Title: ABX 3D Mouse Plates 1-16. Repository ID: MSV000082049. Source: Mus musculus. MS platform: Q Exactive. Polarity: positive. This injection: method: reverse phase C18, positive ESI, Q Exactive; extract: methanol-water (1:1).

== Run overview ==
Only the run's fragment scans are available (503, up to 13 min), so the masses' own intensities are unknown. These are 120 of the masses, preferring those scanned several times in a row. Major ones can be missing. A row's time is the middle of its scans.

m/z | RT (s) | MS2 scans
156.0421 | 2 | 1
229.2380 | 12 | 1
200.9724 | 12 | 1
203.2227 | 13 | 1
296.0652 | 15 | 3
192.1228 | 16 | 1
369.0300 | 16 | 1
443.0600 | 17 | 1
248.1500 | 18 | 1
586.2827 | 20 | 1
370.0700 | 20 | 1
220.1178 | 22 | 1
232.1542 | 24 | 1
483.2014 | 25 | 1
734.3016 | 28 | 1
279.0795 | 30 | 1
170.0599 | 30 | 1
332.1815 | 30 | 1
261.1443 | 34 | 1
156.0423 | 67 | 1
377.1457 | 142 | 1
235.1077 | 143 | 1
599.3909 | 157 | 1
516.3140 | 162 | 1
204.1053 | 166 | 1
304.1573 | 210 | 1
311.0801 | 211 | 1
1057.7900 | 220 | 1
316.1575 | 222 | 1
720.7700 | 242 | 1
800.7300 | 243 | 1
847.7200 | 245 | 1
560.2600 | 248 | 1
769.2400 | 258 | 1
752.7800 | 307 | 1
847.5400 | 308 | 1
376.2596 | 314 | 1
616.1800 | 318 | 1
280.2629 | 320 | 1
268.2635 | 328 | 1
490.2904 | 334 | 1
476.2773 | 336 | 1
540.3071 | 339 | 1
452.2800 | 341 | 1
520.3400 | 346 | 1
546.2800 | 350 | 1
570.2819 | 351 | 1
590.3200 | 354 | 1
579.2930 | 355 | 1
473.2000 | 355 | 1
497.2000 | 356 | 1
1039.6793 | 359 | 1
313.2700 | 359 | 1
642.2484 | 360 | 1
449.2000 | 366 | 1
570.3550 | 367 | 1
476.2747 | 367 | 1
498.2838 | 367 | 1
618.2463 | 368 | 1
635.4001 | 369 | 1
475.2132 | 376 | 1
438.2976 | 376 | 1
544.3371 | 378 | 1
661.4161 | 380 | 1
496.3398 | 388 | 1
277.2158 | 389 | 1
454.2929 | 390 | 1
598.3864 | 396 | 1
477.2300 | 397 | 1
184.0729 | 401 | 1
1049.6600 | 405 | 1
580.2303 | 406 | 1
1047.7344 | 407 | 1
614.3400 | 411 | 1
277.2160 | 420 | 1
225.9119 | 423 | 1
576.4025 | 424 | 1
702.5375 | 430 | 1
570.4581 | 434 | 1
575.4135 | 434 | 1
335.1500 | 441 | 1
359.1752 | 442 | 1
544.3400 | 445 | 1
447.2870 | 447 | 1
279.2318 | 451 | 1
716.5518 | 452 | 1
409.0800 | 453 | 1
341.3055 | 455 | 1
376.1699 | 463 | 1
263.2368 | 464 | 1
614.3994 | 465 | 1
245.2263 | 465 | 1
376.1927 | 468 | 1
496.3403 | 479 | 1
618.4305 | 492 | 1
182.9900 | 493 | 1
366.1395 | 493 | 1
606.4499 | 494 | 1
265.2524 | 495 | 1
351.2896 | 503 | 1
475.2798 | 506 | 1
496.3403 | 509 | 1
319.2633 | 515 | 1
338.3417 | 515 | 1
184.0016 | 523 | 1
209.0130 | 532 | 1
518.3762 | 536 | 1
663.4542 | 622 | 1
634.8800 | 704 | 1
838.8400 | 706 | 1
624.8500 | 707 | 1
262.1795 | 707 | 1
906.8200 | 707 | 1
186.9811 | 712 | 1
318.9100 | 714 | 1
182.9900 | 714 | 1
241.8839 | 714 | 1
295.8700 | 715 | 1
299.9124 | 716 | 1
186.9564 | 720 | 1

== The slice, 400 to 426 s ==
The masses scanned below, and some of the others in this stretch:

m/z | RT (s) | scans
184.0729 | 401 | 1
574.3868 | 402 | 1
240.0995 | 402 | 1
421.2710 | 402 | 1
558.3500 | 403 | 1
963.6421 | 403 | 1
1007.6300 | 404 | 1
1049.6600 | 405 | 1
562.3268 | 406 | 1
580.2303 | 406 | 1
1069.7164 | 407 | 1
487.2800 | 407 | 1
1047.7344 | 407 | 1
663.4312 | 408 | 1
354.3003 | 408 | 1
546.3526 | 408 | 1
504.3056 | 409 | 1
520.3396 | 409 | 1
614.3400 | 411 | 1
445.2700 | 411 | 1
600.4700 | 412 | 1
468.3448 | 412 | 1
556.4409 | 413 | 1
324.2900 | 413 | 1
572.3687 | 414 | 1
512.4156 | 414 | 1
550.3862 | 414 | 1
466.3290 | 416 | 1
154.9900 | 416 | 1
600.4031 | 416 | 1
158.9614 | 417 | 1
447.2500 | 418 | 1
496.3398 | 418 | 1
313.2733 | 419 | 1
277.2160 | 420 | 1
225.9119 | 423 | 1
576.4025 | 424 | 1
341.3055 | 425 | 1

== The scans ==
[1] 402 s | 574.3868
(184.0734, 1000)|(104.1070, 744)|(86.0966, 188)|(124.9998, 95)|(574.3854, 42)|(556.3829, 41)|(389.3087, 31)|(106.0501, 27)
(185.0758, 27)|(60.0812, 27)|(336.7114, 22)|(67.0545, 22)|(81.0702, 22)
Fragments are those of a lysophosphatidylcholine. Mass fits LPC 22:3, C30H56NO7P, as [M+H]+. Double-bond position and branching are not determined.
Fragment ions:
86.0966 C5H12N+
104.1070 C5H14NO+
124.9998 C2H6O4P+
184.0734 C5H15NO4P+
574.3854 C30H57NO7P+ precursor

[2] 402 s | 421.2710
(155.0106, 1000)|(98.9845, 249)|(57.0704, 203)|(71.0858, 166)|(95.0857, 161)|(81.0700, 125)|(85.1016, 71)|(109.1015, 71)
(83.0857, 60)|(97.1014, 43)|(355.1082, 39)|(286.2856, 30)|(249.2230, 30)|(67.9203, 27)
Best ion formula, uncertain: C21H42O6P+. (p = 0.74). Class: Glycerophospholipids.
Candidates for C21H41O6P [M+H]+, with the chance of each:
CPA(18:0/0:0), CCCCCCCCCCCCCCCCCC(=O)OCC1COP(=O)(O)O1: 41%
none of these: 59%
Fragment ions:
57.0704 C4H9+
71.0858 C5H11+
81.0700 C6H9+
83.0857 C6H11+
85.1016 C6H13+
95.0857 C7H11+
97.1014 C7H13+
98.9845 H4O4P+
109.1015 C8H13+
155.0106 C3H8O5P+

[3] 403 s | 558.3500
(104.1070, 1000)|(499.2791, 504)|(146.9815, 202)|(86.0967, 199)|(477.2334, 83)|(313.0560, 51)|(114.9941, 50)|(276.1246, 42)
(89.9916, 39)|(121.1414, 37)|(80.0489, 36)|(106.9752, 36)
Tentatively the lipid LPC 19:1 (C27H54NO7P, [M+Na]+). (p = 0.94).
Fragment ions:
86.0967 C5H12N+
104.1070 C5H14NO+
146.9815 C2H5NaO4P+
499.2791 C24H45NaO7P+ (loss of C3H9N)

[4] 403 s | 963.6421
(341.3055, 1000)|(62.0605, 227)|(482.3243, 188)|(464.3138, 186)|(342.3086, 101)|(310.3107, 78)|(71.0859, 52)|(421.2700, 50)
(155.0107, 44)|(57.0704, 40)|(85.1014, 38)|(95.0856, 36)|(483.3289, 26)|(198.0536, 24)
Ion formula C46H97N2O14P2+; adduct and structure open. (p = 0.96). Class: Glycerophospholipids.
Fragment ions:
57.0704 C4H9+
62.0605 C2H8NO+
71.0859 C5H11+
155.0107 C3H8O5P+
310.3107 C20H40NO+
341.3055 C21H41O3+
464.3138 C23H47NO6P+
482.3243 C23H49NO7P+

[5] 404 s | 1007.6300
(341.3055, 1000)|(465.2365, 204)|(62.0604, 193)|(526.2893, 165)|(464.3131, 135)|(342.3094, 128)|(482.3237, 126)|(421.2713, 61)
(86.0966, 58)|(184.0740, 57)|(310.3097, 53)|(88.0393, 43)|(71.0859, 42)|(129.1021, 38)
By mass alone: 86.0966 C5H12N+, 62.0604 C2H8NO+. Formula: undetermined. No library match.

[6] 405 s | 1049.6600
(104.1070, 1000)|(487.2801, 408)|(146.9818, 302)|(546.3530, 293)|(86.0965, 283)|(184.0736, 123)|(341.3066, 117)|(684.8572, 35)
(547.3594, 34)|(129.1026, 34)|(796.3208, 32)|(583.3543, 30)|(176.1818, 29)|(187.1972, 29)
By mass alone: 104.1070 C5H14NO+, 86.0965 C5H12N+. Commonly read as 104.1070 (choline), though other structures fit. Formula: undetermined. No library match.

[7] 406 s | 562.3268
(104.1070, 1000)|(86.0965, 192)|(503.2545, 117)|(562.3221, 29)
Tentatively the lipid LPC 18:0 (C26H54NO7P, [M+K]+). (p = 0.56).
Fragment ions:
86.0965 C5H12N+
104.1070 C5H14NO+
503.2545 C23H45KO7P+ (loss of C3H9N)
562.3221 C26H54KNO7P+ precursor

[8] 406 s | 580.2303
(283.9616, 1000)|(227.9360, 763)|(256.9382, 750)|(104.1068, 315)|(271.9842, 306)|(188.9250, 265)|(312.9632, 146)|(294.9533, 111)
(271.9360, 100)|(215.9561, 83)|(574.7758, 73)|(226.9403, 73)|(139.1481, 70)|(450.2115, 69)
By mass alone: 139.1481 C10H19+, 104.1068 C5H14NO+. Commonly read as 104.1068 (choline), though other structures fit. Formula: undetermined. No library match.

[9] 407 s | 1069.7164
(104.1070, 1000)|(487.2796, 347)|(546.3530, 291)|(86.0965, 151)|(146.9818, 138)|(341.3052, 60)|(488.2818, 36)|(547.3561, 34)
Elutes with scan 7, and together they fit one molecule, C26H54NO7P, as [M+K]+ there and [2M+Na]+ here. That would make the ion C52H108N2NaO14P2+.
Fragment ions:
86.0965 C5H12N+
104.1070 C5H14NO+
146.9818 C2H5NaO4P+

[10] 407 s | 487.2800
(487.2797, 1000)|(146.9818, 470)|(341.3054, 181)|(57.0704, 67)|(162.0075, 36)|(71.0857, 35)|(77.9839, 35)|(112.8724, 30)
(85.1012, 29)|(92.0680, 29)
C23H45NaO7P+; most likely C23H45O7P as [M+Na]+. No structure assigned. (p = 0.86). Class: Glycerophospholipids.
Candidates for C23H45O7P [M+Na]+, with the chance of each:
CCCCCCCCCCCCCCCCCC(=O)OCC(O)COP1(=O)OCCO1 (in silico): 19%
none of these: 81%
Fragment ions:
57.0704 C4H9+
71.0857 C5H11+
85.1012 C6H13+
146.9818 C2H5NaO4P+
341.3054 C21H41O3+
487.2797 C23H45NaO7P+ precursor

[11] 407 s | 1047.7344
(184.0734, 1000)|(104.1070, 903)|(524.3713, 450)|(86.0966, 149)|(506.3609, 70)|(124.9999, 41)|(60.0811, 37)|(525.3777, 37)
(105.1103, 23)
Appears at about the same time as scan 7, and the two masses fit one molecule, C26H54NO7P, as [M+K]+ there and [2M+H]+ here. That would make the ion C52H109N2O14P2+.
Fragment ions:
86.0966 C5H12N+
104.1070 C5H14NO+
124.9999 C2H6O4P+
184.0734 C5H15NO4P+
506.3609 C26H53NO6P+

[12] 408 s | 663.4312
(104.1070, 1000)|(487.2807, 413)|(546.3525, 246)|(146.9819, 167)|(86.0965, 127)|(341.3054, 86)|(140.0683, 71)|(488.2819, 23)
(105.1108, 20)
Best ion formula, uncertain: C31H65N2NaO9P+. This ion alone may not settle the call. (p = 0.69).
Fragment ions:
86.0965 C5H12N+
104.1070 C5H14NO+
140.0683 C5H11NNaO2+
146.9819 C2H5NaO4P+
487.2807 C23H45NaO7P+
546.3525 C26H54NNaO7P+

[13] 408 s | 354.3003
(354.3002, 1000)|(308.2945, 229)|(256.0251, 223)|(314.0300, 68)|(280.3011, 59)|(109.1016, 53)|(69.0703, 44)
Ion formula C21H40NO3+; adduct and structure open. (p = 0.98).
Fragment ions:
69.0703 C5H9+
109.1016 C8H13+
280.3011 C19H38N+ (loss of C2H2O3)
308.2945 C20H38NO+ (loss of CH2O2)
354.3002 C21H40NO3+ precursor

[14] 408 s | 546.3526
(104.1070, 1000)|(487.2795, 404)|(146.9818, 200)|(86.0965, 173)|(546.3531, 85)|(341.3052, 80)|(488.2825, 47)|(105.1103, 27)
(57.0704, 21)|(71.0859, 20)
Ion formula C26H54NNaO7P+; adduct and structure open. (p = 1.00). Class: Glycerophospholipids.
Fragment ions:
86.0965 C5H12N+
104.1070 C5H14NO+
146.9818 C2H5NaO4P+
341.3052 C21H41O3+
487.2795 C23H45NaO7P+ (loss of C3H9N)
546.3531 C26H54NNaO7P+ precursor

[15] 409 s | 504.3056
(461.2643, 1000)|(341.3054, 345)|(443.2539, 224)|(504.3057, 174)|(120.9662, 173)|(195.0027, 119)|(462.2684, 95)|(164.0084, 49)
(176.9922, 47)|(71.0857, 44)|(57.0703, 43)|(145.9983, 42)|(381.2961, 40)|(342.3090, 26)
Lipid LPE 18:0 (C23H48NO7P, [M+Na]+), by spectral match. The spectrum gives chain length, not branching or attachment site. Class: lysophosphatidylethanolamine.
Fragment ions:
145.9983 C2H6NNaO3P+
164.0084 C2H8NNaO4P+
176.9922 C3H7NaO5P+
195.0027 C3H9NaO6P+
341.3054 C21H41O3+
443.2539 C21H41NaO6P+ (loss of C2H7NO)
461.2643 C21H43NaO7P+ (loss of C2H5N)
504.3057 C23H48NNaO7P+ precursor

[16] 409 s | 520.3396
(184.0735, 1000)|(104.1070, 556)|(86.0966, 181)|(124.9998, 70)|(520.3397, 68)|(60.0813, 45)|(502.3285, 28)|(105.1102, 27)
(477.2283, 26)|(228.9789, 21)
[M+H]+ of LPC 18:2, C26H50NO7P (rule-based lipid annotation).
Fragment ions:
60.0813 C3H10N+
86.0966 C5H12N+
104.1070 C5H14NO+
124.9998 C2H6O4P+
184.0735 C5H15NO4P+
520.3397 C26H51NO7P+ precursor

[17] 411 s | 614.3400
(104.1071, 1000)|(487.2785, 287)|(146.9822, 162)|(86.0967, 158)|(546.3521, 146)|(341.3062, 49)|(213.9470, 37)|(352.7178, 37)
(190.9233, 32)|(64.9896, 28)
By mass alone: 104.1071 C5H14NO+, 86.0967 C5H12N+. Commonly read as 104.1071 (choline), 86.0967 (leucine or isoleucine immonium), though other structures fit. Formula: undetermined. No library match.

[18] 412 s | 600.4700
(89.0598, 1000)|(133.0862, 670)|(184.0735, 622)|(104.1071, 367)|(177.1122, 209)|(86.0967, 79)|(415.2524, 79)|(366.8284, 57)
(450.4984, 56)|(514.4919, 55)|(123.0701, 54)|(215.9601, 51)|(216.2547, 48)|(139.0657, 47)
By mass alone: 133.0862 C6H13O3+, 104.1071 C5H14NO+, 89.0598 C4H9O2+, 86.0967 C5H12N+. Commonly read as 133.0862 (polyethylene glycol unit), 104.1071 (choline), 89.0598 (polyethylene glycol unit), though other structures fit. Formula: undetermined. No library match.

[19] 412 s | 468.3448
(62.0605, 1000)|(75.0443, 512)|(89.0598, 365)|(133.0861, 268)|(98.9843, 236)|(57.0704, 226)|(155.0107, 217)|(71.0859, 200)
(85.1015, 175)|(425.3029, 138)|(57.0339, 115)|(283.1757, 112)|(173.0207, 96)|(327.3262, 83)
Likely the lipid LPE O-18:0 (C23H50NO6P, [M+H]+). (p = 0.71).
Fragment ions:
57.0339 C3H5O+
57.0704 C4H9+
62.0605 C2H8NO+
71.0859 C5H11+
75.0443 C3H7O2+
85.1015 C6H13+
98.9843 H4O4P+
155.0107 C3H8O5P+
173.0207 C3H10O6P+
327.3262 C21H43O2+
425.3029 C21H46O6P+ (loss of C2H5N)

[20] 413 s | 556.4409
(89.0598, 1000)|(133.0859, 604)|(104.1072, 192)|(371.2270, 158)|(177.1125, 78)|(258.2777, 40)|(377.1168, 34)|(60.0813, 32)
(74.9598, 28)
Likely Octaethylene glycol monododecyl ether, CCCCCCCCCCCCOCCOCCOCCOCCOCCOCCOCCOCCO or a close isomer (C28H58O9, [M+NH4]+). (p = 0.73). Class: Organooxygen compounds.
Fragment ions:
89.0598 C4H9O2+
133.0859 C6H13O3+
177.1125 C8H17O4+
371.2270 C16H35O9+

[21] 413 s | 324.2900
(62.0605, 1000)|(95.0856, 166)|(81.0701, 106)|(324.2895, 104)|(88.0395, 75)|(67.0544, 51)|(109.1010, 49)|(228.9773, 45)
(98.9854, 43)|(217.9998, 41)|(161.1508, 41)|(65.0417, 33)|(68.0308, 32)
NAE 18:2, C20H37NO2, [M+H]+; N-acylethanolamine by its class-specific fragments.
Fragment ions:
62.0605 C2H8NO+
67.0544 C5H7+
81.0701 C6H9+
88.0395 C3H6NO2+
95.0856 C7H11+
109.1010 C8H13+
324.2895 C20H38NO2+ precursor

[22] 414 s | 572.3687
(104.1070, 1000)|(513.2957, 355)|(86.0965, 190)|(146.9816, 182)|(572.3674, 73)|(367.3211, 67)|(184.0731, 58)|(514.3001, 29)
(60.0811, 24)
C28H56NNaO7P+; most likely C28H56NO7P as [M+Na]+. No structure assigned. (p = 0.99). Class: Glycerophospholipids.
Fragment ions:
86.0965 C5H12N+
104.1070 C5H14NO+
146.9816 C2H5NaO4P+
367.3211 C23H43O3+
513.2957 C25H47NaO7P+ (loss of C3H9N)
572.3674 C28H56NNaO7P+ precursor

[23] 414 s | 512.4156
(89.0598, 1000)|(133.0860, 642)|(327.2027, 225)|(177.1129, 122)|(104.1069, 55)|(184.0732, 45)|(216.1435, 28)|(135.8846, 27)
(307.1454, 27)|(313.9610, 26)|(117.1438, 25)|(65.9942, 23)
C26H58NO8+; most likely C26H54O8 as [M+NH4]+. No structure assigned. (p = 0.96). Class: Organooxygen compounds.
Fragment ions:
89.0598 C4H9O2+
133.0860 C6H13O3+
177.1129 C8H17O4+
327.2027 C14H31O8+

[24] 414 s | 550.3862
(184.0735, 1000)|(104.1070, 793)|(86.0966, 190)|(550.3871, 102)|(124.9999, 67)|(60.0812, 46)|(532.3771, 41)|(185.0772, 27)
Appears at about the same time as scan 22, and together they fit one molecule, C28H56NO7P, as [M+Na]+ there and [M+H]+ here. lysophosphatidylcholine; LPC 20:1; C28H56NO7P; [M+H]+.
Fragment ions:
60.0812 C3H10N+
86.0966 C5H12N+
104.1070 C5H14NO+
124.9999 C2H6O4P+
184.0735 C5H15NO4P+
532.3771 C28H55NO6P+ (loss of H2O)
550.3871 C28H57NO7P+ precursor

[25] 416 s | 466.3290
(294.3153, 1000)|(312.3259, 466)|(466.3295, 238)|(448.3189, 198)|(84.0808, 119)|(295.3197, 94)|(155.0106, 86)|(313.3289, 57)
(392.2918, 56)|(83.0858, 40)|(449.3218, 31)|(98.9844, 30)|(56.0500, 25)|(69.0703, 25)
C23H49NO6P+; most likely C23H48NO6P as [M+H]+. No structure assigned. (p = 0.95). Class: Glycerophospholipids.
Fragment ions:
84.0808 C5H10N+
155.0106 C3H8O5P+
294.3153 C20H40N+
312.3259 C20H42NO+
392.2918 C20H43NO4P+ (loss of C3H6O2)
448.3189 C23H47NO5P+ (loss of H2O)
466.3295 C23H49NO6P+ precursor

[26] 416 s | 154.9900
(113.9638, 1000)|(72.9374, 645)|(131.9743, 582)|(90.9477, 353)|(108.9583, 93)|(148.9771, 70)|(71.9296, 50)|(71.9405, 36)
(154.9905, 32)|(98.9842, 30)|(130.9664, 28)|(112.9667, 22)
Likely inorganic or metal-containing ion. (p = 0.80)

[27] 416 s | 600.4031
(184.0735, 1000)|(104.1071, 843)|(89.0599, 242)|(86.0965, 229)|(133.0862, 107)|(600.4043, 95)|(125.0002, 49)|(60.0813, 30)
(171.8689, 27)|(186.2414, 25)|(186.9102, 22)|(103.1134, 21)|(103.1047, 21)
Lipid: LPC 24:4 (C32H58NO7P, [M+H]+).
Fragment ions:
86.0965 C5H12N+
104.1071 C5H14NO+
125.0002 C2H6O4P+
184.0735 C5H15NO4P+
600.4043 C32H59NO7P+ precursor

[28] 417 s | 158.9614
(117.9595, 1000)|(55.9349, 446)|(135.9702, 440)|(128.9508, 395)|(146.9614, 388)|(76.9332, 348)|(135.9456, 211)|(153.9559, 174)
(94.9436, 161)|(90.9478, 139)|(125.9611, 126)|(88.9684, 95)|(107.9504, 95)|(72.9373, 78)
Likely salt cluster ion. (p = 0.80)

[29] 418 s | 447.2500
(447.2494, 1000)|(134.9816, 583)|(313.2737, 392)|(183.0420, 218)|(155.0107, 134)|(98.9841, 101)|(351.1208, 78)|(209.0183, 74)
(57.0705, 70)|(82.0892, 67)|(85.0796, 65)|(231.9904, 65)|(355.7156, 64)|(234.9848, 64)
[M+Na]+ of C20H41O7P; a weak lead is CCCCCCCCCCCCCCCC(=O)OCC(O)COP(=O)(O)OC or something close to it. (p = 0.59). Class: Glycerophospholipids.
Fragment ions:
57.0705 C4H9+
134.9816 CH5NaO4P+
209.0183 C4H11NaO6P+
313.2737 C19H37O3+
447.2494 C20H41NaO7P+ precursor

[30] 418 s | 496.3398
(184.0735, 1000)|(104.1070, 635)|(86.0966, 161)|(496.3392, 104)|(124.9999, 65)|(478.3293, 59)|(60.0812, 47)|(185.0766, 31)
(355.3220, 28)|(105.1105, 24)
lysophosphatidylcholine; LPC 16:0; C24H50NO7P; [M+H]+.
Fragment ions:
60.0812 C3H10N+
86.0966 C5H12N+
104.1070 C5H14NO+
124.9999 C2H6O4P+
184.0735 C5H15NO4P+
478.3293 C24H49NO6P+ (loss of H2O)
496.3392 C24H51NO7P+ precursor

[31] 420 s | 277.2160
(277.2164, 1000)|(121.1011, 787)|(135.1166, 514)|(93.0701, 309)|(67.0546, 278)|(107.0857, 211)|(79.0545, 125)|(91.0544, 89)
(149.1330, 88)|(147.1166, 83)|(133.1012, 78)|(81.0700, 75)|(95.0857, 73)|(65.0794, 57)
Ion formula C18H29O2+; adduct and structure open. (p = 1.00). Class: Fatty Acyls.
Fragment ions:
67.0546 C5H7+
79.0545 C6H7+
81.0700 C6H9+
91.0544 C7H7+
93.0701 C7H9+
95.0857 C7H11+
107.0857 C8H11+
121.1011 C9H13+
133.1012 C10H13+
135.1166 C10H15+
147.1166 C11H15+
149.1330 C11H17+
277.2164 C18H29O2+ precursor

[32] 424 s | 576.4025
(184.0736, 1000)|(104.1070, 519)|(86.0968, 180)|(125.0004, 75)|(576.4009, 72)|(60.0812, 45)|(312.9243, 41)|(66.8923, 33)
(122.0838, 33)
lysophosphatidylcholine; LPC 22:2; C30H58NO7P; [M+H]+.
Fragment ions:
60.0812 C3H10N+
86.0968 C5H12N+
104.1070 C5H14NO+
125.0004 C2H6O4P+
184.0736 C5H15NO4P+
576.4009 C30H59NO7P+ precursor

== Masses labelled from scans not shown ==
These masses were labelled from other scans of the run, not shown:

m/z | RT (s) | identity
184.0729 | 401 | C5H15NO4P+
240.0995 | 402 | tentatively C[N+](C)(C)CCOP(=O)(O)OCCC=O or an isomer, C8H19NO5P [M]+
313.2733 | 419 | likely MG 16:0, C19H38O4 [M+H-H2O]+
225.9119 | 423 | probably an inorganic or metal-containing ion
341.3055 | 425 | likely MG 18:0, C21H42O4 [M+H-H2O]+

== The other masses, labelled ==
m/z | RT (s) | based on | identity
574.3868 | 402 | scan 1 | LPC 22:3, C30H56NO7P [M+H]+
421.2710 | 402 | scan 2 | tentatively C21H42O6P+
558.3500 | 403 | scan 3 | tentatively LPC 19:1, C27H54NO7P [M+Na]+
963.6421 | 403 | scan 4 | C46H97N2O14P2+
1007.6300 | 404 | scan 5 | unlabelled
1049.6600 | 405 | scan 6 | unlabelled
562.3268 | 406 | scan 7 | tentatively LPC 18:0, C26H54NO7P [M+K]+
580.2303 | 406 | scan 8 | unlabelled
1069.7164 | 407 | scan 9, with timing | probably [2M+Na]+ of the molecule that gives 562.3268 (tentatively LPC 18:0)
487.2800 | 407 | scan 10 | probably C23H45O7P [M+Na]+
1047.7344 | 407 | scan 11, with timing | probably [2M+H]+ of the molecule that gives 562.3268 (tentatively LPC 18:0)
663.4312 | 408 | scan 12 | tentatively C31H65N2NaO9P+
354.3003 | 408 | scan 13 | C21H40NO3+
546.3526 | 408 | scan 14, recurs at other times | C26H54NNaO7P+ (perhaps background, or a peak's tail)
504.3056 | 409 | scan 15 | putatively LPE 18:0, C23H48NO7P [M+Na]+
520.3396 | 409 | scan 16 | LPC 18:2, C26H50NO7P [M+H]+
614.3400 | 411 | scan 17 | unlabelled
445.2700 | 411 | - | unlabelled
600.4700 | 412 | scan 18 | unlabelled
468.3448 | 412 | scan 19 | likely LPE O-18:0, C23H50NO6P [M+H]+
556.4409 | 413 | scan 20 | likely Octaethylene glycol monododecyl ether or an isomer, C28H58O9 [M+NH4]+, usually a lab contaminant
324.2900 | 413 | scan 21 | NAE 18:2, C20H37NO2 [M+H]+
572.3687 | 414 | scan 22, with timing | probably [M+Na]+ of the molecule that gives 550.3862 (LPC 20:1)
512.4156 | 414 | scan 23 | probably C26H54O8 [M+NH4]+
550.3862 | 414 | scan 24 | LPC 20:1, C28H56NO7P [M+H]+
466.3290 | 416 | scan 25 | probably C23H48NO6P [M+H]+
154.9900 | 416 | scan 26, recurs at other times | probably an inorganic or metal-containing ion (perhaps background, or a peak's tail)
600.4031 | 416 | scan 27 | LPC 24:4, C32H58NO7P [M+H]+
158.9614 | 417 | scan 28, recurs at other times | probably a salt cluster ion (perhaps background, or a peak's tail)
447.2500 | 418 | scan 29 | tentatively CCCCCCCCCCCCCCCC(=O)OCC(O)COP(=O)(O)OC or an isomer, C20H41O7P [M+Na]+
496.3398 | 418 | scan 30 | LPC 16:0, C24H50NO7P [M+H]+
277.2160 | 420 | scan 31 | C18H29O2+
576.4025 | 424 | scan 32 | LPC 22:2, C30H58NO7P [M+H]+

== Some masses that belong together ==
- At 406 s, 3 masses probably come from one molecule, tentatively LPC 18:0 (C26H54NO7P): 562.3268 [M+K]+, 1047.7344 [2M+H]+ and 1069.7164 [2M+Na]+.
- At 414 s, 2 masses probably come from one molecule, LPC 20:1 (C28H56NO7P): 550.3862 [M+H]+ and 572.3687 [M+Na]+.